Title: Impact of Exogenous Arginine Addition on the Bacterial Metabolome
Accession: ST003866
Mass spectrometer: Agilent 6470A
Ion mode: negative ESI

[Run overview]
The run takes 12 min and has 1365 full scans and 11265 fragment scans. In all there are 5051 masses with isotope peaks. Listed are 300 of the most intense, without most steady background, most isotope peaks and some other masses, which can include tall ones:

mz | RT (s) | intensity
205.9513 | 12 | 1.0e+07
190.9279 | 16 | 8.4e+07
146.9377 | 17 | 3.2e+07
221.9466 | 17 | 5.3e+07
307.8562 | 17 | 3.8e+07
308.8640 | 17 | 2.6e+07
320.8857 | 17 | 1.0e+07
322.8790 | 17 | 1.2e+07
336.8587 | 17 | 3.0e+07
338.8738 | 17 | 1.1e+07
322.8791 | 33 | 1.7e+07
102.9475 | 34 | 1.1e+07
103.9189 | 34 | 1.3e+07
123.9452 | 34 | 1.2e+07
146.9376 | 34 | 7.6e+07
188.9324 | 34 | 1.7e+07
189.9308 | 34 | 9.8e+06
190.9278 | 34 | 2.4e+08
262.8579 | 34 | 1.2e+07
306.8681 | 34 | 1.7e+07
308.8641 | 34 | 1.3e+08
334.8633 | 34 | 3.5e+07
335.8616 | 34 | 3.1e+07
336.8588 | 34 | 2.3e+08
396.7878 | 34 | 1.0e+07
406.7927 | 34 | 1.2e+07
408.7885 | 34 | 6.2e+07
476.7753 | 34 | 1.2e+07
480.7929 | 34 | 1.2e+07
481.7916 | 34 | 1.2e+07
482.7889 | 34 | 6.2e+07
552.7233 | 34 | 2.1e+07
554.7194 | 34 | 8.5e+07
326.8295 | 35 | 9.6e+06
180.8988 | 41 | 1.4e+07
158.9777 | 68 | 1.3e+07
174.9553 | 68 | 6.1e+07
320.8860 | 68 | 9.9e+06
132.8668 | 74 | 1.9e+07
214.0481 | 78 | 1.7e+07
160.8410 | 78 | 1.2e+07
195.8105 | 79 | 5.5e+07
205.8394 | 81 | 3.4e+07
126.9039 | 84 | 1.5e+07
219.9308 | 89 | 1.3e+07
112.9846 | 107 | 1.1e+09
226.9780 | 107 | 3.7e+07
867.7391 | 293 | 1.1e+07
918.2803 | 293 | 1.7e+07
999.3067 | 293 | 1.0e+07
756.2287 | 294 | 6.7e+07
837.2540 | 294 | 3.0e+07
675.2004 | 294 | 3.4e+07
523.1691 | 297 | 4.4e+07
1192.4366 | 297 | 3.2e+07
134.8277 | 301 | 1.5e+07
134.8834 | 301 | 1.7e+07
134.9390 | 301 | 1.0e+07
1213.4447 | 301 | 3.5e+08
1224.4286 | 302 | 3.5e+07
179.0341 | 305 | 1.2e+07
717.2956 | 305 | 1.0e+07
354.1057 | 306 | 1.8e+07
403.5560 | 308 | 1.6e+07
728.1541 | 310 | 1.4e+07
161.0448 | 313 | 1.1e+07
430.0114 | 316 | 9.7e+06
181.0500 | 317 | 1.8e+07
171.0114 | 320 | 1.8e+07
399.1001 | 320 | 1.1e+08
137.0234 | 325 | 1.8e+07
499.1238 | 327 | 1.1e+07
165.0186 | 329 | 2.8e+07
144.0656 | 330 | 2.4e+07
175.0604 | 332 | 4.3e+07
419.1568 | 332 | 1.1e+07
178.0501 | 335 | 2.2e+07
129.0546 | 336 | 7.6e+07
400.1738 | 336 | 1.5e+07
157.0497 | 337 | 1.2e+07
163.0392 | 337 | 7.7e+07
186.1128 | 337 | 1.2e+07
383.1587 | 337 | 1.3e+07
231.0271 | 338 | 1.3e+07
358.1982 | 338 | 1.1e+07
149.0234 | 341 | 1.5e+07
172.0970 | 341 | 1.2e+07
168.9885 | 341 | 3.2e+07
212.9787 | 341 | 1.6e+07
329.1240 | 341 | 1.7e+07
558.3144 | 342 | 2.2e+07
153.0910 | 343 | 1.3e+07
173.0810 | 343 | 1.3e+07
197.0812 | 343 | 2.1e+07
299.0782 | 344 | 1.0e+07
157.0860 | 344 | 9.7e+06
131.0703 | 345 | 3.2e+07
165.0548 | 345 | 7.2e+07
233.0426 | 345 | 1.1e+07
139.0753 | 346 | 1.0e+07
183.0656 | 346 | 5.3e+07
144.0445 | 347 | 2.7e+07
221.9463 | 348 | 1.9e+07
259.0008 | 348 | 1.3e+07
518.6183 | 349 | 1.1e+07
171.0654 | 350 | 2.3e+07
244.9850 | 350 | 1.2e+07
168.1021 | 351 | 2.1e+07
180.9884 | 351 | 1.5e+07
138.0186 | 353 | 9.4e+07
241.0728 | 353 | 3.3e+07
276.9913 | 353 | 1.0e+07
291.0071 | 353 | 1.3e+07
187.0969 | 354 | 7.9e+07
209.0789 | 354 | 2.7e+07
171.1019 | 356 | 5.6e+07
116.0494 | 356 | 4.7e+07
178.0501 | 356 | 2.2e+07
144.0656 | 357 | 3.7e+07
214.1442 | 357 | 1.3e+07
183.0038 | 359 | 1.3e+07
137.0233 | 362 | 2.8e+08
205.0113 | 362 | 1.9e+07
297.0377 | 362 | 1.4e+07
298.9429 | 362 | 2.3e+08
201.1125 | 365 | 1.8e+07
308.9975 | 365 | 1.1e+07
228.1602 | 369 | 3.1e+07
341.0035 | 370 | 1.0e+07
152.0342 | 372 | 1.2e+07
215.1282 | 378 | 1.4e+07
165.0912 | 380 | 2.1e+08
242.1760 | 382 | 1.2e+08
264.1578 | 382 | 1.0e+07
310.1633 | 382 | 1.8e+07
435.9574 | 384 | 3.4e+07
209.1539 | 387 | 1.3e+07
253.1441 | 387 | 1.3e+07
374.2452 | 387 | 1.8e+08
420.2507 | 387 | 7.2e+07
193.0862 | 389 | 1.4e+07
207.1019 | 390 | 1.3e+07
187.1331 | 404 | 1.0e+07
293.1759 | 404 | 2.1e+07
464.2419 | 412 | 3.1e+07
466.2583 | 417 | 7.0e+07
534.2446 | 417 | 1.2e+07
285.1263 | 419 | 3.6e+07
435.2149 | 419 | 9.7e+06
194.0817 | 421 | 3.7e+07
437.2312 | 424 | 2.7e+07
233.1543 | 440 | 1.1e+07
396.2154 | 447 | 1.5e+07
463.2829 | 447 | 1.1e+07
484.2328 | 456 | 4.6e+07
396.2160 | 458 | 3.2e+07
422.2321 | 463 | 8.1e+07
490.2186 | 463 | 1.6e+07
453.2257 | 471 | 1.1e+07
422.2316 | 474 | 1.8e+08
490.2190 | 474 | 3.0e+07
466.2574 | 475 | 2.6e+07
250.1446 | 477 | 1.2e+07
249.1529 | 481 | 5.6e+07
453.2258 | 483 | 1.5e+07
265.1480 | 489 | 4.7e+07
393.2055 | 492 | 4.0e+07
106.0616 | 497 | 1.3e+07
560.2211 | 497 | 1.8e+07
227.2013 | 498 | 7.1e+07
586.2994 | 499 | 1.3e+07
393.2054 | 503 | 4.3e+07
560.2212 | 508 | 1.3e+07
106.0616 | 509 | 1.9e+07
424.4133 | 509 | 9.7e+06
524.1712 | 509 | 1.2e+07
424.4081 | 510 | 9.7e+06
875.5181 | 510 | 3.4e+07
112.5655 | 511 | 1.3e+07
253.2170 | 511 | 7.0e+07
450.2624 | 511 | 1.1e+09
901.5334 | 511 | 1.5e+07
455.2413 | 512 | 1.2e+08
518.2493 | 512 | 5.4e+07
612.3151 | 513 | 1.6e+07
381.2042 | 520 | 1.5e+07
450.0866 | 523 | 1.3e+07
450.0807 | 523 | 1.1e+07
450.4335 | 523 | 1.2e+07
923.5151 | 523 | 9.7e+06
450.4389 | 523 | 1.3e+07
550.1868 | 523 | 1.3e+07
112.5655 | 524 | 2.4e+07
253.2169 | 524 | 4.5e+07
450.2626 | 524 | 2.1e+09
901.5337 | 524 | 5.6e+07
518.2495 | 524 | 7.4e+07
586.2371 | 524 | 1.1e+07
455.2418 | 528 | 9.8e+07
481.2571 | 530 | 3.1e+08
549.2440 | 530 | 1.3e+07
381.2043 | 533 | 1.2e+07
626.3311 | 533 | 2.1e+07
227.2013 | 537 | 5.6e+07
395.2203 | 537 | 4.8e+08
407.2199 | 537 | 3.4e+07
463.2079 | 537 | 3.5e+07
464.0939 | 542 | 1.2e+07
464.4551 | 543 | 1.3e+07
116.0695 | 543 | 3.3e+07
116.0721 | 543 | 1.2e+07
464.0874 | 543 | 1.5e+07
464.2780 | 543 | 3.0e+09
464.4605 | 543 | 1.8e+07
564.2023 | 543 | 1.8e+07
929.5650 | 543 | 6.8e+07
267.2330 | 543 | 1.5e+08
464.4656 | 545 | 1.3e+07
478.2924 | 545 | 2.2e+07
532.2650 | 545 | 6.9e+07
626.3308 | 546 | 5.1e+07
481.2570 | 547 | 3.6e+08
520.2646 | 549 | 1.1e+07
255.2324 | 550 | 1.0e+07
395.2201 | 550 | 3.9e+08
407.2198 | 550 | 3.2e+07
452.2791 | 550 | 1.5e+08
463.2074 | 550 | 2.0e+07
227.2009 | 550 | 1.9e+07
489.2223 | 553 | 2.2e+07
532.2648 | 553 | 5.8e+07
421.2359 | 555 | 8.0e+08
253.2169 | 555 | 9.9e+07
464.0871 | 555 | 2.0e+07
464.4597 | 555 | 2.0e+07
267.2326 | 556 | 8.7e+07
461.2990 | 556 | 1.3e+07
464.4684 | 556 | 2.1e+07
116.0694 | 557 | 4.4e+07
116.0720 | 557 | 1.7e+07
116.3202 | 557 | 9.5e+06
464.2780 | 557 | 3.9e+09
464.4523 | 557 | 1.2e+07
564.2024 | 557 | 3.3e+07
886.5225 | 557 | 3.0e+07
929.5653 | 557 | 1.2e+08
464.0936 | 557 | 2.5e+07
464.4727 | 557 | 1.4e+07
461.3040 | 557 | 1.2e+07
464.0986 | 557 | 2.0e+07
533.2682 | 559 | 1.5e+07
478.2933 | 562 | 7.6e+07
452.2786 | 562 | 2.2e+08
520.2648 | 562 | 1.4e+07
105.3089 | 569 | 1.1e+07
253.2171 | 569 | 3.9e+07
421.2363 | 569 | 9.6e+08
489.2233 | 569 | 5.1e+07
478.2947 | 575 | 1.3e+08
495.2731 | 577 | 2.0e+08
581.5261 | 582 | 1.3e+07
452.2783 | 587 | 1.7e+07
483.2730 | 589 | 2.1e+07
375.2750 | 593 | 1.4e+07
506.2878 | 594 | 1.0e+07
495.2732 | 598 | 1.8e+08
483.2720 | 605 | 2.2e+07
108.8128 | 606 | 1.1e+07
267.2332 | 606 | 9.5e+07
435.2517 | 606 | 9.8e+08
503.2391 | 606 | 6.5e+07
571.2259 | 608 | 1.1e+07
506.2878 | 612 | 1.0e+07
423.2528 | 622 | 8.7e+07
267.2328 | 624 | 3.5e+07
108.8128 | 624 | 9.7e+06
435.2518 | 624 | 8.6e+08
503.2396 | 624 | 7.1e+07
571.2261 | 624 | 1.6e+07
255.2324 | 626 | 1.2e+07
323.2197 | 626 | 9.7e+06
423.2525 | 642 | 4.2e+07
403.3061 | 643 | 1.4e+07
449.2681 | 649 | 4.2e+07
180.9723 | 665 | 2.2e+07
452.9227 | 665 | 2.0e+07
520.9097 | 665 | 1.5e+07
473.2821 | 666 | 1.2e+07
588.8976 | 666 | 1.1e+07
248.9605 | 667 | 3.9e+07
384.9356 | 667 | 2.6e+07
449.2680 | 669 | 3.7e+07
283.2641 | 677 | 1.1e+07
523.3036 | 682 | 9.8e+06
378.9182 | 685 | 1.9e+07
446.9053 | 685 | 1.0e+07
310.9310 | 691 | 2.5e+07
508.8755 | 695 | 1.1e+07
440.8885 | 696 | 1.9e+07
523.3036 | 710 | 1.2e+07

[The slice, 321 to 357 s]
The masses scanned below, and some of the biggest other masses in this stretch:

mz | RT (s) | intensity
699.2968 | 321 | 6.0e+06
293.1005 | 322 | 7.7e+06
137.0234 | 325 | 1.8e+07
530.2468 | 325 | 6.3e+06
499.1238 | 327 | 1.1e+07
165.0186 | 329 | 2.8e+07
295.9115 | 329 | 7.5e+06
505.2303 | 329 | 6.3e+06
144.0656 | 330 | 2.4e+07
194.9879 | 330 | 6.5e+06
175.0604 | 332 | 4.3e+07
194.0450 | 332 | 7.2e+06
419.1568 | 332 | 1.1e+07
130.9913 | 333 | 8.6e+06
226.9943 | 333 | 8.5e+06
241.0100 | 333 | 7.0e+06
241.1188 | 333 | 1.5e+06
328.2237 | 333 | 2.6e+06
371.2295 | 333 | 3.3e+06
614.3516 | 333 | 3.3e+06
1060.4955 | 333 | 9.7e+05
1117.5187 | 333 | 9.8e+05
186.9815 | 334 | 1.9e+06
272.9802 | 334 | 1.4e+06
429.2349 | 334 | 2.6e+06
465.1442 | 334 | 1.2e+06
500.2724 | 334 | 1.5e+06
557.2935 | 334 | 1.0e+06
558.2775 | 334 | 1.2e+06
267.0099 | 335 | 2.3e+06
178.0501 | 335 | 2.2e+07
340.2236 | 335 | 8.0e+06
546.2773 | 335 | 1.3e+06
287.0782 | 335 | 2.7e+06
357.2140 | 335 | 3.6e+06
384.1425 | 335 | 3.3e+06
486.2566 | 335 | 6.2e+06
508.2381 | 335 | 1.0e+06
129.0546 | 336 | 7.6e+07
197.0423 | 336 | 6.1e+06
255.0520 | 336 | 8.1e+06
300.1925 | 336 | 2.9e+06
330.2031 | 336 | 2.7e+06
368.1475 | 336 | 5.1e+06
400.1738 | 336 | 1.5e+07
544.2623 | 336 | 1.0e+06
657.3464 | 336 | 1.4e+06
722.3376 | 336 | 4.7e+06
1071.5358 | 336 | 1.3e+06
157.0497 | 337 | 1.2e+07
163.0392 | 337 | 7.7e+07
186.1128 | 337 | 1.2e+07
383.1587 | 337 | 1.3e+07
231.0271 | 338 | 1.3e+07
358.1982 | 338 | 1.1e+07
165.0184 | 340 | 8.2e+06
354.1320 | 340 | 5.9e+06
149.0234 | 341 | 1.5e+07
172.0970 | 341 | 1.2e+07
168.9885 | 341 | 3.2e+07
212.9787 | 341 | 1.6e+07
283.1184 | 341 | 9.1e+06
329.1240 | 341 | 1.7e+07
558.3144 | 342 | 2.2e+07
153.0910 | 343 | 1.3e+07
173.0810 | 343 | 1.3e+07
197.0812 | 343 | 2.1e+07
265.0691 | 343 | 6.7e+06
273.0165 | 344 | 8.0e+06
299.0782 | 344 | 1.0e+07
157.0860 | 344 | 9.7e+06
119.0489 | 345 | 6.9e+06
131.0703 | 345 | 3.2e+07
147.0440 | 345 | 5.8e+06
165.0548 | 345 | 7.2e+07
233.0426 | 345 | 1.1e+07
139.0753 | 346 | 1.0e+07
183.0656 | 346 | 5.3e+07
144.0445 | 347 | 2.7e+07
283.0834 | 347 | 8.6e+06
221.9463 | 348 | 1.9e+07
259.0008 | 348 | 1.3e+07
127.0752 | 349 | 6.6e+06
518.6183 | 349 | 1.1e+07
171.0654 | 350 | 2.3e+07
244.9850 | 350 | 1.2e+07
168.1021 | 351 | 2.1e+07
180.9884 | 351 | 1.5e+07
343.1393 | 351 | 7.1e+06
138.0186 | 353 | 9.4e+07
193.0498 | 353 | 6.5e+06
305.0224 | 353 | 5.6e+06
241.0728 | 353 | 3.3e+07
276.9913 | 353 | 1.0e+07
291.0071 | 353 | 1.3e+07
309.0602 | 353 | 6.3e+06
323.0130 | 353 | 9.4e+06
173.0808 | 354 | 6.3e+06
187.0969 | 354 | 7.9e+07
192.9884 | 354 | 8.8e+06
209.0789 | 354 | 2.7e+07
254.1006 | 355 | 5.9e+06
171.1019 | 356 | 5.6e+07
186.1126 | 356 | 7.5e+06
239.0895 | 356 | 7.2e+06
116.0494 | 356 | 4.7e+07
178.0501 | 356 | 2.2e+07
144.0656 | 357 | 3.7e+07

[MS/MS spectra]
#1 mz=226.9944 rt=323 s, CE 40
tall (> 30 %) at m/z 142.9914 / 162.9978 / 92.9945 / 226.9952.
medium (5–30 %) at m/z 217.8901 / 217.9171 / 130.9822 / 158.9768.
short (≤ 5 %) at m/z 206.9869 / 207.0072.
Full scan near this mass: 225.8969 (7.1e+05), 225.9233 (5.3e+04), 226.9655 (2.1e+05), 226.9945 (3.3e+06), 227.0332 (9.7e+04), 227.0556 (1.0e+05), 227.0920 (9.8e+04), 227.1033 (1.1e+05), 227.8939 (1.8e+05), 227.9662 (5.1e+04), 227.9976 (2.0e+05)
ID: Ion formula C5H2F7O2-; adduct and structure open. Confidence 0.99.
Annotated peaks: 92.9945 = C3F3- | 142.9914 = C4F5- | 162.9978 = C4HF6- | 206.9869 = C5HF6O2- | 226.9952 = precursor

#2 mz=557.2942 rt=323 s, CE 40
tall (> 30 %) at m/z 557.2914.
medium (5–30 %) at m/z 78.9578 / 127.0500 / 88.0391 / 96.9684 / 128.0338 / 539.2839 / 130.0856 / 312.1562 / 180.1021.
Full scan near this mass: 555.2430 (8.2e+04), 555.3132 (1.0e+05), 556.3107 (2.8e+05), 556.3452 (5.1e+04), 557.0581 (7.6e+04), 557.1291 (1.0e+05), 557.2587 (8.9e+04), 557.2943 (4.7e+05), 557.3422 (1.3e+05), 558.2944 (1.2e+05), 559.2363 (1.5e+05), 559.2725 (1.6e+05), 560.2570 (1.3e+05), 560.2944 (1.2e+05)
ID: Precursor loses H2O to 539.2839.

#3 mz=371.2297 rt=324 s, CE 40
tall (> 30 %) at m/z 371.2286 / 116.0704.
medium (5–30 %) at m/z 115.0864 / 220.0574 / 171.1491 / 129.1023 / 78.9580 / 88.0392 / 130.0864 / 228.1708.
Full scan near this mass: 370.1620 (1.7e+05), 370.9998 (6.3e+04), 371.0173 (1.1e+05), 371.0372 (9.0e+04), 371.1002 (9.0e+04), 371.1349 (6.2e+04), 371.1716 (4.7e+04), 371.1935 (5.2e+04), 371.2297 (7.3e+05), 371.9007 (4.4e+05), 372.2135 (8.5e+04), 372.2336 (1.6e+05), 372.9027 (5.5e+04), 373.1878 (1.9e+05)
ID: C17H31N4O5-; most likely C17H32N4O5 as [M-H]-. No structure assigned. Confidence 0.96. Likely class: Polypeptides.
Annotated peaks: 88.0392 = C3H6NO2- | 115.0864 = C5H11N2O- | 116.0704 = C5H10NO2- | 129.1023 = C6H13N2O- | 130.0864 = C6H12NO2- | 171.1491 = C9H19N2O- | 228.1708 = C11H22N3O2- | 371.2286 = precursor
Possible structures for C17H32N4O5 [M-H]- (probability): CC(C)C(N)C(=O)NCC(=O)NC(C(=O)NC(C(=O)O)C(C)C)C(C)C (in silico) 0.11 | none of these 0.89

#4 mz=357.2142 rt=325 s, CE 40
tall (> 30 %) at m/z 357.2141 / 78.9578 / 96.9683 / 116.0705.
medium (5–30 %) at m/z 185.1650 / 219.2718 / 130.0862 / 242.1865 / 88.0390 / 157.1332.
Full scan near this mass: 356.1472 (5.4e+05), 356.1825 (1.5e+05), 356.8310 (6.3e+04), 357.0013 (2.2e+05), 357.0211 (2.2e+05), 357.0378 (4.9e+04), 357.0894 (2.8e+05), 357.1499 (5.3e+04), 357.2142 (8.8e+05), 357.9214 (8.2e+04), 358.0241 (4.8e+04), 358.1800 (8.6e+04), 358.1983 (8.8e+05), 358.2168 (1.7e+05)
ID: Ion formula C16H29N4O5-; adduct and structure open. A better scan would help confirm this. The spectrum may be mixed.

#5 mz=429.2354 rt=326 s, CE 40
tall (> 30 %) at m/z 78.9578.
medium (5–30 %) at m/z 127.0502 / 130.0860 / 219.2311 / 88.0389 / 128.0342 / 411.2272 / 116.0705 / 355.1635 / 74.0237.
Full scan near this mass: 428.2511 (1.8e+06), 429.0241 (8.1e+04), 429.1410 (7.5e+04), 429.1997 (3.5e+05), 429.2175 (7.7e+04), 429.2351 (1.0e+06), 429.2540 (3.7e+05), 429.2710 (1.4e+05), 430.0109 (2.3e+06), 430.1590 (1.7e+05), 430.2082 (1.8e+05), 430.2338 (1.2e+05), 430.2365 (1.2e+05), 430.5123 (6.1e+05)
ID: Tentative composition C19H33N4O7-. A better scan would help confirm this. The spectrum may be mixed.

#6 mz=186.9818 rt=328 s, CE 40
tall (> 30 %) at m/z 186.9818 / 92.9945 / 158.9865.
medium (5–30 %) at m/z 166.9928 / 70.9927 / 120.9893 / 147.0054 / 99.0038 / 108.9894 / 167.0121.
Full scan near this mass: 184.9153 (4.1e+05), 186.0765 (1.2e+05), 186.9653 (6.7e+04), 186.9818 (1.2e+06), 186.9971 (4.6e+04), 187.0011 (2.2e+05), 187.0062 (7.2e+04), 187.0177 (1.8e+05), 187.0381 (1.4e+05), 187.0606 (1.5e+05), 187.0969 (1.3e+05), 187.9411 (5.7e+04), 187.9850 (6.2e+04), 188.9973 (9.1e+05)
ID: Precursor loses CO to 158.9865. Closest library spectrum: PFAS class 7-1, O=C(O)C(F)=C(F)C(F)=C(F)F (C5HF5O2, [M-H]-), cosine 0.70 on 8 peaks; too weak to name it.

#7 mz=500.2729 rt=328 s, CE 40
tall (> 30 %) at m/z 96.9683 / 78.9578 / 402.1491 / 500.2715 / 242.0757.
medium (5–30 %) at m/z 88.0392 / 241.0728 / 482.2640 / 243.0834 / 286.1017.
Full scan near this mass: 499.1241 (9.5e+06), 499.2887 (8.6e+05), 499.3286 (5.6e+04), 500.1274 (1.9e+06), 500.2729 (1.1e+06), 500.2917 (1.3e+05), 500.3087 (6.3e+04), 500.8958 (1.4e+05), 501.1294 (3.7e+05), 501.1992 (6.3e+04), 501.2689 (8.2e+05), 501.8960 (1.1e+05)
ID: No confident match or formula. The spectrum may be mixed.

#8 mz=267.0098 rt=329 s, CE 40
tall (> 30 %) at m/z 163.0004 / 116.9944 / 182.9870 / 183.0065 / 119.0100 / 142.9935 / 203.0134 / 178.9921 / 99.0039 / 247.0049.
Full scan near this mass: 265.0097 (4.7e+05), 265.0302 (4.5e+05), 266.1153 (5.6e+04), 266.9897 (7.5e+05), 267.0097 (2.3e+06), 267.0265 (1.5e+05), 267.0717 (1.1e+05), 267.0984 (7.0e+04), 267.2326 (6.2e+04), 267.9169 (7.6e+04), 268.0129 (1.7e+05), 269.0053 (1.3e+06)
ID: No annotation.

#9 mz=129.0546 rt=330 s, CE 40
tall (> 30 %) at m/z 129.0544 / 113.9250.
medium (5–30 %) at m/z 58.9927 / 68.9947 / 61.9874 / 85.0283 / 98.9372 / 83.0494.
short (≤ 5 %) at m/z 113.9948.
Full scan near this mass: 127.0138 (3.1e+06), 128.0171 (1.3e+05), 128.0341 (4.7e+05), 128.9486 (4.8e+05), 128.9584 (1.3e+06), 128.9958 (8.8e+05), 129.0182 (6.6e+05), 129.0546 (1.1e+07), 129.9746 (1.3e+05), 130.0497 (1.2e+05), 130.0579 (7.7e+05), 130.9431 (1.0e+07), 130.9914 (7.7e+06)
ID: Tentative composition C6H9O3-. This ion alone may not settle the call.

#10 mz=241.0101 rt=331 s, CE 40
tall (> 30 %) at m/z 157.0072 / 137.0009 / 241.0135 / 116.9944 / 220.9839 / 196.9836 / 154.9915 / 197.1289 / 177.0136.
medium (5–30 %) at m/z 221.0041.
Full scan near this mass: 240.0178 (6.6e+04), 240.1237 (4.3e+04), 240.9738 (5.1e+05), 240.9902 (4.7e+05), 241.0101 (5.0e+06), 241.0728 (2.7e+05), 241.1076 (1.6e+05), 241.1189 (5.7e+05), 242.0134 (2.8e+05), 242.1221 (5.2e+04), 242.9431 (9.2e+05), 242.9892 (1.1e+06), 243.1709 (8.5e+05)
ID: Precursor loses HF to 221.0041. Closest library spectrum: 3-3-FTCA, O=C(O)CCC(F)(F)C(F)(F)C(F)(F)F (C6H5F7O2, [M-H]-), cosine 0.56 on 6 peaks; too weak to name it.

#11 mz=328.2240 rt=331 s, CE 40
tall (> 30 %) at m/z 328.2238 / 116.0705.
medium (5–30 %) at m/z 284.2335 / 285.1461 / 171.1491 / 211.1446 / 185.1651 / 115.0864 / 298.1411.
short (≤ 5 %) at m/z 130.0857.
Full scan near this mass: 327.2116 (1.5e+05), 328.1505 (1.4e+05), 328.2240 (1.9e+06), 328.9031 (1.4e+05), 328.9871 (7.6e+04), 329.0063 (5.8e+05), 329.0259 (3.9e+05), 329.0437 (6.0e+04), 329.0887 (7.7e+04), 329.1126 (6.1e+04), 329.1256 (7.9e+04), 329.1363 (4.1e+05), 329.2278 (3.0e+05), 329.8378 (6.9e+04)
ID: C16H30N3O4-; most likely C16H31N3O4 as [M-H]-. No structure assigned. Confidence 0.99. Likely class: Polypeptides.
Annotated peaks: 115.0864 = C5H11N2O- | 116.0705 = C5H10NO2- | 130.0857 = C6H12NO2- | 171.1491 = C9H19N2O- | 185.1651 = C10H21N2O- | 211.1446 = C11H19N2O2- | 284.2335 = C15H30N3O2- | 328.2238 = precursor

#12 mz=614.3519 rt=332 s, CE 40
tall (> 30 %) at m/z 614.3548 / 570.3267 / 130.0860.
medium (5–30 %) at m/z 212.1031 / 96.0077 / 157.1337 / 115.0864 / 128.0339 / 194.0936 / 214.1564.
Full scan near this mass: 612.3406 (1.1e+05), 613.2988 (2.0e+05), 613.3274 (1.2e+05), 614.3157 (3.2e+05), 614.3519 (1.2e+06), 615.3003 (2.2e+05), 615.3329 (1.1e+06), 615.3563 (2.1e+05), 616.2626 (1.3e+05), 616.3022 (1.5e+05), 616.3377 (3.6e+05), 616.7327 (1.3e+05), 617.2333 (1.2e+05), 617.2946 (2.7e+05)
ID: Tentative composition C27H48N7O9-. Confidence 0.52.
Annotated peaks: 96.0077 = C4H2NO2- | 115.0864 = C5H11N2O- | 128.0339 = C5H6NO3- | 130.0860 = C6H12NO2- | 157.1337 = C8H17N2O- | 194.0936 = C9H12N3O2- | 212.1031 = C9H14N3O3- | 570.3267 = C25H44N7O8- | 614.3548 = precursor

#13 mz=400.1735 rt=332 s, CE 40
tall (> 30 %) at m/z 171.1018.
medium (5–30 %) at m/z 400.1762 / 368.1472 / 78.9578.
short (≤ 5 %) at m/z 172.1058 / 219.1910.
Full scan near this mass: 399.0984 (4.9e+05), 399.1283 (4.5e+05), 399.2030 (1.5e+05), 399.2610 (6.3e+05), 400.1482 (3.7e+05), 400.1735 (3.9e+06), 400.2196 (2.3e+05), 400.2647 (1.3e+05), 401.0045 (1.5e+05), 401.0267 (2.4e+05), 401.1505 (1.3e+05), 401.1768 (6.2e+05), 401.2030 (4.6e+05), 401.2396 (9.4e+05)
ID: C15H31NO9P-; most likely C15H32NO9P as [M-H]-. No structure assigned. Confidence 0.88. Likely class: Glycerophospholipids.
Annotated peaks: 78.9578 = O3P- | 171.1018 = C9H15O3- | 368.1472 = C14H27NO8P- | 400.1762 = precursor

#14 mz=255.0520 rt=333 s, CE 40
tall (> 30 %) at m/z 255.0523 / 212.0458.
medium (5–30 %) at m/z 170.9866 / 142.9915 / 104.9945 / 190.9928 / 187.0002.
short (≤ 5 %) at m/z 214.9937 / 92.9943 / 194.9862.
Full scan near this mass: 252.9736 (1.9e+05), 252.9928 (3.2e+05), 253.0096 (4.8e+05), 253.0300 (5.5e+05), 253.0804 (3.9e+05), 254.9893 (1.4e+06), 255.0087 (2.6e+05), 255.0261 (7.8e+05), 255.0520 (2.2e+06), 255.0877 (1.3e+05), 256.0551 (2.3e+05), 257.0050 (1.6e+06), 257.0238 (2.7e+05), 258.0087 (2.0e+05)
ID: C12H7N4O3-; most likely C12H8N4O3 as [M-H]-. No structure assigned. The spectrum may be mixed.

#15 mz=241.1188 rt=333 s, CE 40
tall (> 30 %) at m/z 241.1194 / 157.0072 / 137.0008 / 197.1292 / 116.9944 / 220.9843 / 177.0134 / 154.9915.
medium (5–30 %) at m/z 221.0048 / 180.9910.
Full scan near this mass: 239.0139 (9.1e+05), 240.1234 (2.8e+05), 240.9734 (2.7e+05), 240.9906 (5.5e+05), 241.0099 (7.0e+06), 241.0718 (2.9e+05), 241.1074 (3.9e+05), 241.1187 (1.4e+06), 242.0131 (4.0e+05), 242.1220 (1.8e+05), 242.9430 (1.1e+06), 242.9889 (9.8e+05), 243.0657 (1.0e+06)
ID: C11H17N2O4-; most likely C11H18N2O4 as [M-H]-. No structure assigned. Some main peaks are unassigned, so the spectrum may be mixed. The spectrum may be mixed.

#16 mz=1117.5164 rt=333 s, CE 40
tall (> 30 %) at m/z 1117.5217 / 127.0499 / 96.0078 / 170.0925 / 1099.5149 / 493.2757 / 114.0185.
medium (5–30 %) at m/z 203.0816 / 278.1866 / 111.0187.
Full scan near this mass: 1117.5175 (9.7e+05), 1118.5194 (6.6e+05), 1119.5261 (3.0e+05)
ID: Tentative composition C54H73N10O16-. Confidence 0.56.
Annotated peaks: 96.0078 = C4H2NO2- | 111.0187 = C4H3N2O2- | 114.0185 = C4H4NO3- | 127.0499 = C5H7N2O2- | 170.0925 = C7H12N3O2- | 203.0816 = C11H11N2O2- | 278.1866 = C15H24N3O2- | 1099.5149 = C54H71N10O15- | 1117.5217 = precursor

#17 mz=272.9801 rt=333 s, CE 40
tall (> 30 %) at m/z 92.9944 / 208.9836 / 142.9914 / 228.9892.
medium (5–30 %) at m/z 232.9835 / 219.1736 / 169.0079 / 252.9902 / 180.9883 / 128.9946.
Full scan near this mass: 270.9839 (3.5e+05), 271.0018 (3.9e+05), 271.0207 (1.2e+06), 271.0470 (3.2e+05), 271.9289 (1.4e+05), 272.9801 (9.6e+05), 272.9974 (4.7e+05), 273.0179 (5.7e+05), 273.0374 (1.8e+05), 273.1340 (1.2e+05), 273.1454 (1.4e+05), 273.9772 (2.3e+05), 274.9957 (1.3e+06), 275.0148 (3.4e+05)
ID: Precursor loses CO2 to 228.9892. The spectrum may be mixed.

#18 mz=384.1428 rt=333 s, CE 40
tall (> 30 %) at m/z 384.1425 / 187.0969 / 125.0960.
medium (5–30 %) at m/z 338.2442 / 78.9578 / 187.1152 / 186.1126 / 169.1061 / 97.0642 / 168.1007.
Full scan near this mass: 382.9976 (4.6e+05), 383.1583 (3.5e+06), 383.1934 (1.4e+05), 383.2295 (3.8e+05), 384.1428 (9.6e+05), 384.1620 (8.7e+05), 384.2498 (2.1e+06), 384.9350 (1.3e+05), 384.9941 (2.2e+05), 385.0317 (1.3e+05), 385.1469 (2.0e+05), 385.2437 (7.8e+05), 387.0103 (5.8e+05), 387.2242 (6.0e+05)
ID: Tentatively the lipid LPE 9:1;O2 (C14H28NO9P, [M-H]-). Confidence 0.77. The spectrum may be mixed.
Annotated peaks: 78.9578 = O3P- | 97.0642 = C6H9O- | 125.0960 = C8H13O- | 186.1126 = C9H16NO3- | 187.0969 = C9H15O4- | 384.1425 = precursor

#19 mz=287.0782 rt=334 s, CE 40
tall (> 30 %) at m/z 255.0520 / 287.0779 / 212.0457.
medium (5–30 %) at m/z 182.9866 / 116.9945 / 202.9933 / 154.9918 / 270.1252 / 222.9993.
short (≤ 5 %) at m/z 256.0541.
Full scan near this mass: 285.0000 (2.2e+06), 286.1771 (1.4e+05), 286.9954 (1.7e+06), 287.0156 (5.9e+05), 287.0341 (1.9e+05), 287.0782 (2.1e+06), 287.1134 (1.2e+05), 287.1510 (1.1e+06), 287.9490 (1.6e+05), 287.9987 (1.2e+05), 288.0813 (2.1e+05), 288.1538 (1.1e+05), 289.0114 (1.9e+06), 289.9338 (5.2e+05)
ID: Tentative composition C13H11N4O4-. Confidence 0.56. The spectrum may be mixed.
Annotated peaks: 116.9945 = C2HN2O4- | 212.0457 = C11H6N3O2- | 255.0520 = C12H7N4O3- | 287.0779 = precursor

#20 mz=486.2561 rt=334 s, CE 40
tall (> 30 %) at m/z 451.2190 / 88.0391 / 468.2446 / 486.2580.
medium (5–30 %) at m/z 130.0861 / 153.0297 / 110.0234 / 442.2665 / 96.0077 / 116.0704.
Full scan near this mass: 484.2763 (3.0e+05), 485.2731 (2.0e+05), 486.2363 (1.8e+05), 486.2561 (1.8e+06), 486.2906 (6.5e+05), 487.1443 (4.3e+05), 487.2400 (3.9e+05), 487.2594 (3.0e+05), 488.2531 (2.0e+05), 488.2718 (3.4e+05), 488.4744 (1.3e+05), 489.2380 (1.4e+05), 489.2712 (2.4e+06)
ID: C21H36N5O8-; most likely C21H37N5O8 as [M-H]-. No structure assigned. Confidence 0.98.
Annotated peaks: 88.0391 = C3H6NO2- | 96.0077 = C4H2NO2- | 110.0234 = C5H4NO2- | 116.0704 = C5H10NO2- | 130.0861 = C6H12NO2- | 153.0297 = C6H5N2O3- | 442.2665 = C20H36N5O6- | 451.2190 = C21H31N4O7- | 468.2446 = C21H34N5O7- | 486.2580 = precursor

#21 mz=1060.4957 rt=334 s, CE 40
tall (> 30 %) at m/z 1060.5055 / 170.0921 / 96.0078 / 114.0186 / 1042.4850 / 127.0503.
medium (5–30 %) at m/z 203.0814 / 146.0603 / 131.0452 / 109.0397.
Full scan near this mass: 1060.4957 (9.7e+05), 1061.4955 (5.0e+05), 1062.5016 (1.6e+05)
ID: Precursor loses H2O to 1042.4850.

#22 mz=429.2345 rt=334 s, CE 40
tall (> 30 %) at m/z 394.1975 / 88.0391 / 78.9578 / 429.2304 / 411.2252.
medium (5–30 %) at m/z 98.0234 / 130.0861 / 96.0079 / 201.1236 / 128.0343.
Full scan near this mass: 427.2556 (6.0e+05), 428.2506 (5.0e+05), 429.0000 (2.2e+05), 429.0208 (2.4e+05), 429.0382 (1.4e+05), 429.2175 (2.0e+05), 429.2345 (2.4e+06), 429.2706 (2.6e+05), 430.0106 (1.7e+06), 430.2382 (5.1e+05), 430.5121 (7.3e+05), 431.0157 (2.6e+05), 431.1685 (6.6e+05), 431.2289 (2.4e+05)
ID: C19H33N4O7-; most likely C19H34N4O7 as [M-H]-. No structure assigned. Confidence 0.70.
Annotated peaks: 88.0391 = C3H6NO2- | 96.0079 = C4H2NO2- | 98.0234 = C4H4NO2- | 128.0343 = C5H6NO3- | 130.0861 = C6H12NO2- | 201.1236 = C9H17N2O3- | 394.1975 = C19H28N3O6- | 411.2252 = C19H31N4O6- | 429.2304 = precursor

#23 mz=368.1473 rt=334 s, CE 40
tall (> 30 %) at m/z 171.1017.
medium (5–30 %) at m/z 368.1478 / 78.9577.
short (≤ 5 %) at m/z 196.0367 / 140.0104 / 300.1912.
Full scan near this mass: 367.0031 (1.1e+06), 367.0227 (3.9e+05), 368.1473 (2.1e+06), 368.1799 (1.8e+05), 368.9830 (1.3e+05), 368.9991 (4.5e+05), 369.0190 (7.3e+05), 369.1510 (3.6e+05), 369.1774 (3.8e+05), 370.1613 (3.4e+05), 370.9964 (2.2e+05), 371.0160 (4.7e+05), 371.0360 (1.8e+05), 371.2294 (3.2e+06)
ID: Comes out with scan 13, which has this ion among its fragments, so it may be a piece broken off in the ion source. Going by this scan only: C14H27NO8P-; most likely C14H28NO8P as [M-H]-. No structure assigned. Confidence 0.96. Likely class: Glycerophospholipids.
Annotated peaks: 78.9577 = O3P- | 171.1017 = C9H15O3- | 196.0367 = C5H11NO5P- | 368.1478 = precursor

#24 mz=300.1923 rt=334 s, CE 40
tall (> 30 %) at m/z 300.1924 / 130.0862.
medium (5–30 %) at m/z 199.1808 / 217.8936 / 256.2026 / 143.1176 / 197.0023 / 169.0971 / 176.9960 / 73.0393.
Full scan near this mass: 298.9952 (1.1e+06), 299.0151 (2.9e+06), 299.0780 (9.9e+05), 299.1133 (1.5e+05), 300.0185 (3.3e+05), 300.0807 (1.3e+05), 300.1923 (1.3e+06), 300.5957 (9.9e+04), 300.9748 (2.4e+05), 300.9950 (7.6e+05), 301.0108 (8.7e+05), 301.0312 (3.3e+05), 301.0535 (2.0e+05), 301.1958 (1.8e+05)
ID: Tentative composition C14H26N3O4-. Confidence 0.78.
Annotated peaks: 73.0393 = C2H5N2O- | 130.0862 = C6H12NO2- | 143.1176 = C7H15N2O- | 169.0971 = C8H13N2O2- | 199.1808 = C11H23N2O- | 256.2026 = C13H26N3O2- | 300.1924 = precursor
Possible structures for C14H27N3O4 [M-H]- (probability): Gly-Leu-Leu, CC(C)CC(NC(=O)C(CC(C)C)NC(=O)CN)C(=O)O 0.14 | Gly-Ile-Ile, CCC(C)C(NC(=O)C(NC(=O)CN)C(C)CC)C(=O)O 0.11 | Gly-Leu-Ile, CCC(C)C(NC(=O)C(CC(C)C)NC(=O)CN)C(=O)O 0.07 | Gly-Ile-Leu, CCC(C)C(NC(=O)CN)C(=O)NC(CC(C)C)C(=O)O 0.06 | Ile-Gly-Ile, CCC(C)C(N)C(=O)NCC(=O)NC(C(=O)O)C(C)CC 0.04 | none of these 0.58

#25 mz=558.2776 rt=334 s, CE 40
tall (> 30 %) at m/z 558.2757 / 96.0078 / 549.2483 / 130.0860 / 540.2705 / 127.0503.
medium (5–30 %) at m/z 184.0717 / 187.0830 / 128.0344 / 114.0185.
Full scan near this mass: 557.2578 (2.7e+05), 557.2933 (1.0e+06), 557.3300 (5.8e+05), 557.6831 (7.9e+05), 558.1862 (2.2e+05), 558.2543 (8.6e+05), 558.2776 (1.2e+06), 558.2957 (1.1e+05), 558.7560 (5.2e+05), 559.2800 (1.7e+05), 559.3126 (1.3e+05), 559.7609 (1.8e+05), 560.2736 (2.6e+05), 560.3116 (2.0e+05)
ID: Not annotated. The spectrum may be mixed.

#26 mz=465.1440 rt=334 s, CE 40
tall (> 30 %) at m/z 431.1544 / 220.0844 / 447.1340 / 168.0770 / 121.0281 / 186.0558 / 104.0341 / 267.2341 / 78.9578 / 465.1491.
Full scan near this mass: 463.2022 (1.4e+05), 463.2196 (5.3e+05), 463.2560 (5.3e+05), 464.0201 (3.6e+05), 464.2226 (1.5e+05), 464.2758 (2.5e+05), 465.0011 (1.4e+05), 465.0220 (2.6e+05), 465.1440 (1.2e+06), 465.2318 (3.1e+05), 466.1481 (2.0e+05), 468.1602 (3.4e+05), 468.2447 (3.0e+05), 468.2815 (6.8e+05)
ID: Precursor loses H2O to 447.1340, H2S to 431.1544.

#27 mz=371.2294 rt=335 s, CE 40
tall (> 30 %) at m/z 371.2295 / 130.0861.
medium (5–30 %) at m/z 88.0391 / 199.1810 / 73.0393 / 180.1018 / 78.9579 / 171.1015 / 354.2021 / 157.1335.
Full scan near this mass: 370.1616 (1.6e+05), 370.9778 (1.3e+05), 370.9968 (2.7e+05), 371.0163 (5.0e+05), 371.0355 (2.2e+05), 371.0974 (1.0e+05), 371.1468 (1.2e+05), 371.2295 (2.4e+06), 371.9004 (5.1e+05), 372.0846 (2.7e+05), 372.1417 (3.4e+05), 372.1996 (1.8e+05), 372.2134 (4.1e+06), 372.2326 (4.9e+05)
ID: C17H31N4O5-; most likely C17H32N4O5 as [M-H]-. No structure assigned. Confidence 0.98.
Annotated peaks: 73.0393 = C2H5N2O- | 88.0391 = C3H6NO2- | 130.0861 = C6H12NO2- | 157.1335 = C8H17N2O- | 171.1015 = C9H15O3- | 180.1018 = C10H14NO2- | 199.1810 = C11H23N2O- | 354.2021 = C17H28N3O5- | 371.2295 = precursor

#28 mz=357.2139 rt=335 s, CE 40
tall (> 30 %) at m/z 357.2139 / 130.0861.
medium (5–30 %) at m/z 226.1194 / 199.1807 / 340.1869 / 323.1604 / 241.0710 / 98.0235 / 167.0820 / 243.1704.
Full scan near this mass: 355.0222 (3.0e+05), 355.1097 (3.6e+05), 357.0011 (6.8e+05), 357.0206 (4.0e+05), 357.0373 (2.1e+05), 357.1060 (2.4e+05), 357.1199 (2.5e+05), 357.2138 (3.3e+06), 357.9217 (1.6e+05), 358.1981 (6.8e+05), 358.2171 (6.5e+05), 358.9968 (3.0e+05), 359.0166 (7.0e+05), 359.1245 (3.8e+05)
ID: Ion formula C16H29N4O5-; adduct and structure open. Confidence 1.00. Likely class: Polypeptides.
Annotated peaks: 98.0235 = C4H4NO2- | 130.0861 = C6H12NO2- | 167.0820 = C8H11N2O2- | 199.1807 = C11H23N2O- | 226.1194 = C10H16N3O3- | 243.1704 = C12H23N2O3- | 340.1869 = C16H26N3O5- | 357.2139 = precursor

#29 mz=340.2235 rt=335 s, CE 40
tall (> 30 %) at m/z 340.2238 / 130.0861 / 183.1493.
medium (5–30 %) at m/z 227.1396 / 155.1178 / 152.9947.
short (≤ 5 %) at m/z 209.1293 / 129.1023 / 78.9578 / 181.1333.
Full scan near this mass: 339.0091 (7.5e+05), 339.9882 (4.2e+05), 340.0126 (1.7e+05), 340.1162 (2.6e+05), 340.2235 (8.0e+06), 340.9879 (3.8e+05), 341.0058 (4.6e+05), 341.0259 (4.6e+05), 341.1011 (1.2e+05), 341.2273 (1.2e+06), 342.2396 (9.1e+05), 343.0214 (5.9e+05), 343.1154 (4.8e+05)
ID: [M-H]- of C17H31N3O4. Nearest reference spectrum diprotin A, C1CCN(C(=O)C(N)C(C)CC)C1C(=O)NC(C(=O)O)C(C)CC; the fit is partial, so an isomer is as likely. Belongs to Carboxylic acids and derivatives.
Annotated peaks: 129.1023 = C6H13N2O- | 130.0861 = C6H12NO2- | 155.1178 = C8H15N2O- | 183.1493 = C10H19N2O- | 209.1293 = C11H17N2O2- | 227.1396 = C11H19N2O3- | 340.2238 = precursor

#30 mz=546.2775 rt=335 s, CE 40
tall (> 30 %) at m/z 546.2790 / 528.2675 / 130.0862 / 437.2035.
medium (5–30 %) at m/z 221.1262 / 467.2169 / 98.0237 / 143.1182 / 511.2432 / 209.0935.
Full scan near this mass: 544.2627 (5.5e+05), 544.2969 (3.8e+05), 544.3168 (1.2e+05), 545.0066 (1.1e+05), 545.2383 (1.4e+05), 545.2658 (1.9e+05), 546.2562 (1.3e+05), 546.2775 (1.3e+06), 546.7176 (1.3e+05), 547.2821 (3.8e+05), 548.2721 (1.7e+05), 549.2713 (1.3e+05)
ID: Ion formula C23H40N5O10-; adduct and structure open. This ion alone may not settle the call. Confidence 0.91.
Annotated peaks: 98.0237 = C4H4NO2- | 130.0862 = C6H12NO2- | 143.1182 = C7H15N2O- | 209.0935 = C10H13N2O3- | 437.2035 = C20H29N4O7- | 528.2675 = C23H38N5O9- | 546.2790 = precursor

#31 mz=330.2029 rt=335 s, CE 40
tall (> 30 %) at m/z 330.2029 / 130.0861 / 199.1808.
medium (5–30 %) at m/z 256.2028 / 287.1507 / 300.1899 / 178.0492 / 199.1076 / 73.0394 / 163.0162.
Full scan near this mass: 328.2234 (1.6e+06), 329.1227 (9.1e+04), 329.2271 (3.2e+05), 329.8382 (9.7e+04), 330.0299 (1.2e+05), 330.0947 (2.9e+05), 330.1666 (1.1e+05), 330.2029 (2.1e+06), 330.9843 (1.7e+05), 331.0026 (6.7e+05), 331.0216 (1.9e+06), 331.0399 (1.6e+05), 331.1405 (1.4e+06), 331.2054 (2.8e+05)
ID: C15H28N3O5-; most likely C15H29N3O5 as [M-H]-. No structure assigned. Confidence 0.99.
Annotated peaks: 73.0394 = C2H5N2O- | 130.0861 = C6H12NO2- | 178.0492 = C9H8NO3- | 199.1076 = C9H15N2O3- | 199.1808 = C11H23N2O- | 256.2028 = C13H26N3O2- | 300.1899 = C14H26N3O4- | 330.2029 = precursor

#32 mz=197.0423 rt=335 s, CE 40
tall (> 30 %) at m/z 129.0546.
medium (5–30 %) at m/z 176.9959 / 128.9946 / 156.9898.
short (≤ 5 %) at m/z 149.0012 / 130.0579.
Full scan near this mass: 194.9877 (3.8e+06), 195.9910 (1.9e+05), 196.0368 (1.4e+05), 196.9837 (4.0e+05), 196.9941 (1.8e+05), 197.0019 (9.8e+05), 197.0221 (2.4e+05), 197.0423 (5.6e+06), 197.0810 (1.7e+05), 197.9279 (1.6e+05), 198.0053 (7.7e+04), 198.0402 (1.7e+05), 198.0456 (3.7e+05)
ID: Ion formula C7H10NaO5-; adduct and structure open. This ion alone may not settle the call. Confidence 0.98.
Annotated peaks: 129.0546 = C6H9O3-

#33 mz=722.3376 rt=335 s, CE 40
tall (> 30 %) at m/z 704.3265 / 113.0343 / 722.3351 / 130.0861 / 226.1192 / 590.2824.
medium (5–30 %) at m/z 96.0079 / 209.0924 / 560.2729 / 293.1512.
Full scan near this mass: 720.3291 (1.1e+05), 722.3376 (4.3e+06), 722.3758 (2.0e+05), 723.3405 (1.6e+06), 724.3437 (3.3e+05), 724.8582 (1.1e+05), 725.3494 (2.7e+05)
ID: Precursor loses H2O to 704.3265.

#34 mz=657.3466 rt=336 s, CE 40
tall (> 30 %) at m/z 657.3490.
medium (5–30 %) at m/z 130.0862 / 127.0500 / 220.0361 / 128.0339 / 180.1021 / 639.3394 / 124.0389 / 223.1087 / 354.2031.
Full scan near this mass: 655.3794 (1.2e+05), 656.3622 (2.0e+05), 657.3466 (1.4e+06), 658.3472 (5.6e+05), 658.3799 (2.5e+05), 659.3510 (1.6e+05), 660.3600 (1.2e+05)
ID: Tentative formulas, best first: C34H49N4O9- 0.21; C38H49N4O4S- 0.15.

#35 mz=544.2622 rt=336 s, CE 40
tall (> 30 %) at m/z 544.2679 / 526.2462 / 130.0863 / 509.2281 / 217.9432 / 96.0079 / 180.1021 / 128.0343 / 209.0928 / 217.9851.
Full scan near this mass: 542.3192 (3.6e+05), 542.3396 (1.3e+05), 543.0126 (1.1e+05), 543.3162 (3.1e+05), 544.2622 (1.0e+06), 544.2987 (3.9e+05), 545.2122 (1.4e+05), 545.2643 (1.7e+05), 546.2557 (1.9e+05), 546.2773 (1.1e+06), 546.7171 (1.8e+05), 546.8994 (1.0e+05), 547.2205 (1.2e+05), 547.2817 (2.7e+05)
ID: Unassigned.

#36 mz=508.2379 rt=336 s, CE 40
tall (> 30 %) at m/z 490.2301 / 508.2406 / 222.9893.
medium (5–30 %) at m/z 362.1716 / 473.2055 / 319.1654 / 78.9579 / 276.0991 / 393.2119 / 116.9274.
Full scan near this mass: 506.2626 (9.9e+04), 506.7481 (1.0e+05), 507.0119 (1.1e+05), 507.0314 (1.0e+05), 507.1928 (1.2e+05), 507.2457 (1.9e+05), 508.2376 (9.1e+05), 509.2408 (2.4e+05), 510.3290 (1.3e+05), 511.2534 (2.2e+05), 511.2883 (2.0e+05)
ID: Elutes with scan 20, and together they fit one molecule, C21H37N5O8, as [M-H]- there and [M+Na-2H]- here. That would make the ion C21H35N5NaO8-.
Annotated peaks: 362.1716 = C18H24N3O5- | 490.2301 = C21H33N5NaO7- | 508.2406 = precursor

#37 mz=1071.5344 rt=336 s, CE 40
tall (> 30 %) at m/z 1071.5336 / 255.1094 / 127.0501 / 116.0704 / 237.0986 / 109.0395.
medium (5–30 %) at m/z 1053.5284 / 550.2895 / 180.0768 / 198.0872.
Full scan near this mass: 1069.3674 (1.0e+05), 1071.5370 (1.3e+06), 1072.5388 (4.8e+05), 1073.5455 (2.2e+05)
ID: No confident match or formula.

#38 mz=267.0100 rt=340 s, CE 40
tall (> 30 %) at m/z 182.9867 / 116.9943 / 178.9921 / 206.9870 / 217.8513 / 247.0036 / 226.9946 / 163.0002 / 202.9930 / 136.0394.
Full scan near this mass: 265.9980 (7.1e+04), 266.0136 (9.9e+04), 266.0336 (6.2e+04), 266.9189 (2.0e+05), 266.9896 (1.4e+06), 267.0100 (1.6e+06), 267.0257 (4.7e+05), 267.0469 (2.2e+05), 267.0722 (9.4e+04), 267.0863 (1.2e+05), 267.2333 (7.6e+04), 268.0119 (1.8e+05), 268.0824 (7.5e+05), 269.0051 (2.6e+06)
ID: Precursor loses HF to 247.0036, C2H4O2 to 206.9870, CH2O2 + H2O to 202.9930. The spectrum may be mixed.

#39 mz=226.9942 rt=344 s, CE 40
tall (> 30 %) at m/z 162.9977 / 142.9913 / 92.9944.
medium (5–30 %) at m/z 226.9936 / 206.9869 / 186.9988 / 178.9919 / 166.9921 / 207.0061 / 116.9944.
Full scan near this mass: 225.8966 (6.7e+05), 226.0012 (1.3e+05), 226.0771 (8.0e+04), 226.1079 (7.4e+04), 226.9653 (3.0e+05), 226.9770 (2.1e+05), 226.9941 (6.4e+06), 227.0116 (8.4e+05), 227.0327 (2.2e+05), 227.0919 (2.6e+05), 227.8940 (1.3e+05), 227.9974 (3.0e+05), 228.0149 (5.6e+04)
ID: Ion formula C5H2F7O2-; adduct and structure open. Confidence 0.97.
Annotated peaks: 92.9944 = C3F3- | 116.9944 = C5F3- | 142.9913 = C4F5- | 162.9977 = C4HF6- | 166.9921 = C3HF6O- | 178.9919 = C4HF6O- | 206.9869 = C5HF6O2- | 226.9936 = precursor

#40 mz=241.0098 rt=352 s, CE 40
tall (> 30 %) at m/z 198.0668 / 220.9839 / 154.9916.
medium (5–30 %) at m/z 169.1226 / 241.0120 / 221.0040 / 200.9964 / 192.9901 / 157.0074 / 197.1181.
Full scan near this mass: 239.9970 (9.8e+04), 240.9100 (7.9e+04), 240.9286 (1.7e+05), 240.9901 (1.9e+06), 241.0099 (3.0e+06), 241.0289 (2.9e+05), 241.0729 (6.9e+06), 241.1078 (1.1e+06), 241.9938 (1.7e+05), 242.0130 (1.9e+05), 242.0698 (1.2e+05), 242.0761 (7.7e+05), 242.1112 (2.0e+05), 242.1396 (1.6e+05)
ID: Ion formula C6H4F7O2-; adduct and structure open. A better scan would help confirm this. The spectrum may be mixed.

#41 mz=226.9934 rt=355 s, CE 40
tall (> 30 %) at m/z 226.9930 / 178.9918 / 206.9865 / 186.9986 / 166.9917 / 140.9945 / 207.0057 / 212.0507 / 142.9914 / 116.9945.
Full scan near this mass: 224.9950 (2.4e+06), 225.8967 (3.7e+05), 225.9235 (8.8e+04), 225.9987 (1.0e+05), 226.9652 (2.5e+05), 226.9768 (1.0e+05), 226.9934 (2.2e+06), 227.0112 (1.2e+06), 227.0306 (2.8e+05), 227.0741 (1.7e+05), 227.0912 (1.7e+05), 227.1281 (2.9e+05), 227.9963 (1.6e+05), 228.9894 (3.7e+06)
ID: Tentative composition C5H2F7O2-. Confidence 0.73. The spectrum may be mixed.
Annotated peaks: 116.9945 = C5F3- | 142.9914 = C4F5- | 166.9917 = C3HF6O- | 178.9918 = C4HF6O- | 206.9865 = C5HF6O2- | 226.9930 = precursor

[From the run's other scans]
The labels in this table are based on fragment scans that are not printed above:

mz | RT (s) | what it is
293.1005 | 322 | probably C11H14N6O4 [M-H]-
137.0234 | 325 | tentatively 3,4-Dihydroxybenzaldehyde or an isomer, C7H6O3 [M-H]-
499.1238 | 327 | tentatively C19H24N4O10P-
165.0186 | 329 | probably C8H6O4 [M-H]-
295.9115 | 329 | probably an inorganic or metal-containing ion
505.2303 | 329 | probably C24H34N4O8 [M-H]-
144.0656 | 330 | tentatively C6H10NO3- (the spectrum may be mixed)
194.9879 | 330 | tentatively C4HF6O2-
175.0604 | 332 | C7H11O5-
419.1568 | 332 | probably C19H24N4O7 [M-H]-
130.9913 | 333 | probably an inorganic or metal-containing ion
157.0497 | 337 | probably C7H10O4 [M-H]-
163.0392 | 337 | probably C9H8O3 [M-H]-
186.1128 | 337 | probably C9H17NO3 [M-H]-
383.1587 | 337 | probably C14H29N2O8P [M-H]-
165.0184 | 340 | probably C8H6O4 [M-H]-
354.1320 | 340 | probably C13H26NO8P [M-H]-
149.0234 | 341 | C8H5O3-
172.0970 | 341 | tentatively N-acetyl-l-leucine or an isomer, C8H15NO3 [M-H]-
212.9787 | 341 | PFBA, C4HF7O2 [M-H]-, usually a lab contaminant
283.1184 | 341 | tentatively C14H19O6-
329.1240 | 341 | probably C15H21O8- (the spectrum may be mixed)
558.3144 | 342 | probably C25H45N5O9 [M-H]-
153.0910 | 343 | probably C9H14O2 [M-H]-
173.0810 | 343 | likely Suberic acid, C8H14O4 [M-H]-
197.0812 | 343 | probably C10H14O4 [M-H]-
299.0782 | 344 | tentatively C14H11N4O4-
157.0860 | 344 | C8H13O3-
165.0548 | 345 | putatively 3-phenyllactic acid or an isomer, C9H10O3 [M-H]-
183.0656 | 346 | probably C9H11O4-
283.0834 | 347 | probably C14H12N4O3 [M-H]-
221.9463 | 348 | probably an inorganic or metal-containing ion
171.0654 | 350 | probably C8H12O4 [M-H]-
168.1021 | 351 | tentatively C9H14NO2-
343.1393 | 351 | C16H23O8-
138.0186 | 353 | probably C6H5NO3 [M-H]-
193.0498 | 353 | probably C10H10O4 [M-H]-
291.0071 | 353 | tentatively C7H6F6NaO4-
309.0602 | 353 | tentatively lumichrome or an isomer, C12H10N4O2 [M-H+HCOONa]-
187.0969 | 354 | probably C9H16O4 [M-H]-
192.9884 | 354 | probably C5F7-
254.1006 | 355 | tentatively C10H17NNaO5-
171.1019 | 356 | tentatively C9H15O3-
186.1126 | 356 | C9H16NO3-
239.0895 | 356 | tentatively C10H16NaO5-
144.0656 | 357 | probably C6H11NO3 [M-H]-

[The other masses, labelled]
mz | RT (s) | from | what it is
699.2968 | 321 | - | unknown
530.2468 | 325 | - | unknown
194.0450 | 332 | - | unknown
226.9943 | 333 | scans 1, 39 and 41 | C5H2F7O2-
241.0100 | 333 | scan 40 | probably C6H4F7O2- (the spectrum may be mixed)
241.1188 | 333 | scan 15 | probably C11H18N2O4 [M-H]- (the spectrum may be mixed)
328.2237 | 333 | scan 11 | probably C16H31N3O4 [M-H]-
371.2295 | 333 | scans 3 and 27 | probably C17H32N4O5 [M-H]-
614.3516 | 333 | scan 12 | tentatively C27H48N7O9-
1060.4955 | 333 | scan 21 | unknown
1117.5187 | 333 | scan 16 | tentatively C54H73N10O16-
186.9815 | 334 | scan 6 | unknown
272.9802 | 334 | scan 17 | unknown
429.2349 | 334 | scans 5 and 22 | probably C19H34N4O7 [M-H]-
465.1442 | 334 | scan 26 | unknown
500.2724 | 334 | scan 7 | unknown
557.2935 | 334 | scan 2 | unknown
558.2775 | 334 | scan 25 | unknown
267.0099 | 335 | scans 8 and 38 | unknown
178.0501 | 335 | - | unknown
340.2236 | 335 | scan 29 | tentatively diprotin A or an isomer, C17H31N3O4 [M-H]-
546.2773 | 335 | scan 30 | probably C23H40N5O10-
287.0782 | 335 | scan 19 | tentatively C13H11N4O4- (the spectrum may be mixed)
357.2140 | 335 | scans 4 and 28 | probably C16H29N4O5- (the spectrum may be mixed)
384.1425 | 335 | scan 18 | tentatively LPE 9:1;O2, C14H28NO9P [M-H]- (the spectrum may be mixed)
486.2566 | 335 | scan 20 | probably C21H37N5O8 [M-H]-
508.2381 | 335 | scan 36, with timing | probably [M+Na-2H]- of the molecule that gives 486.2566 (C21H37N5O8)
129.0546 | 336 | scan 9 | tentatively C6H9O3-
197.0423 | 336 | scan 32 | probably C7H10NaO5-
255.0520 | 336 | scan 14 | probably C12H8N4O3 [M-H]- (the spectrum may be mixed)
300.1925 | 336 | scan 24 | tentatively C14H26N3O4-
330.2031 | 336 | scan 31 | probably C15H29N3O5 [M-H]-
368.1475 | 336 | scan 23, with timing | C14H27NO8P-, probably an in-source fragment of the molecule that gives 400.1738 (C15H32NO9P)
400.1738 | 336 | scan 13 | probably C15H32NO9P [M-H]-
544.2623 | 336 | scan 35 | unknown
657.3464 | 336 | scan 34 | unknown
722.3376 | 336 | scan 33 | unknown
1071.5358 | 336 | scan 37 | unknown
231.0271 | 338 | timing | probably [M-H+HCOONa]- of the molecule that gives 163.0392 (C9H8O3)
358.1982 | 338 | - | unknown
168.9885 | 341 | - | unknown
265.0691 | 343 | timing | probably [M-H+HCOONa]- of the molecule that gives 197.0812 (C10H14O4)
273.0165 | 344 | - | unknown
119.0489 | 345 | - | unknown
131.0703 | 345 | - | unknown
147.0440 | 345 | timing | probably [M-H-H2O]- of the molecule that gives 165.0548 (putatively 3-phenyllactic acid or an isomer)
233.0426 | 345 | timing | probably [M-H+HCOONa]- of the molecule that gives 165.0548 (putatively 3-phenyllactic acid or an isomer)
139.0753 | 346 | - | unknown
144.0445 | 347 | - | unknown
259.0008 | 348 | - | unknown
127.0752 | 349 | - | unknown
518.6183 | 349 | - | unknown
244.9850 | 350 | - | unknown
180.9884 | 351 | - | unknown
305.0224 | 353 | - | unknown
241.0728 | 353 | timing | probably [M-H]- of the molecule that gives 309.0602 (tentatively lumichrome or an isomer)
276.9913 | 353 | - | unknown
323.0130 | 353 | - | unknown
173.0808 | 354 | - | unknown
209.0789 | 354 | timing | probably [M+Na-2H]- of the molecule that gives 187.0969 (C9H16O4)
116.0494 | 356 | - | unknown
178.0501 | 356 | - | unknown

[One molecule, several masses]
- At 335 s, 2 masses probably come from one molecule, C21H37N5O8: 486.2566 [M-H]- and 508.2381 [M+Na-2H]-.
- At 336 s, 2 masses probably come from one molecule, C15H32NO9P: 400.1738 [M-H]- and 368.1475 fragment.
- At 337 s, 2 masses probably come from one molecule, C9H8O3: 163.0392 [M-H]- and 231.0271 [M-H+HCOONa]-.
- At 343 s, 2 masses probably come from one molecule, C10H14O4: 197.0812 [M-H]- and 265.0691 [M-H+HCOONa]-.
- At 345 s, 3 masses probably come from one molecule, putatively 3-phenyllactic acid or an isomer (C9H10O3): 165.0548 [M-H]-, 233.0426 [M-H+HCOONa]- and 147.0440 [M-H-H2O]-.
- At 353 s, 2 masses probably come from one molecule, tentatively lumichrome or an isomer (C12H10N4O2): 309.0602 [M-H+HCOONa]- and 241.0728 [M-H]-.
- At 354 s, 2 masses probably come from one molecule, C9H16O4: 187.0969 [M-H]- and 209.0789 [M+Na-2H]-.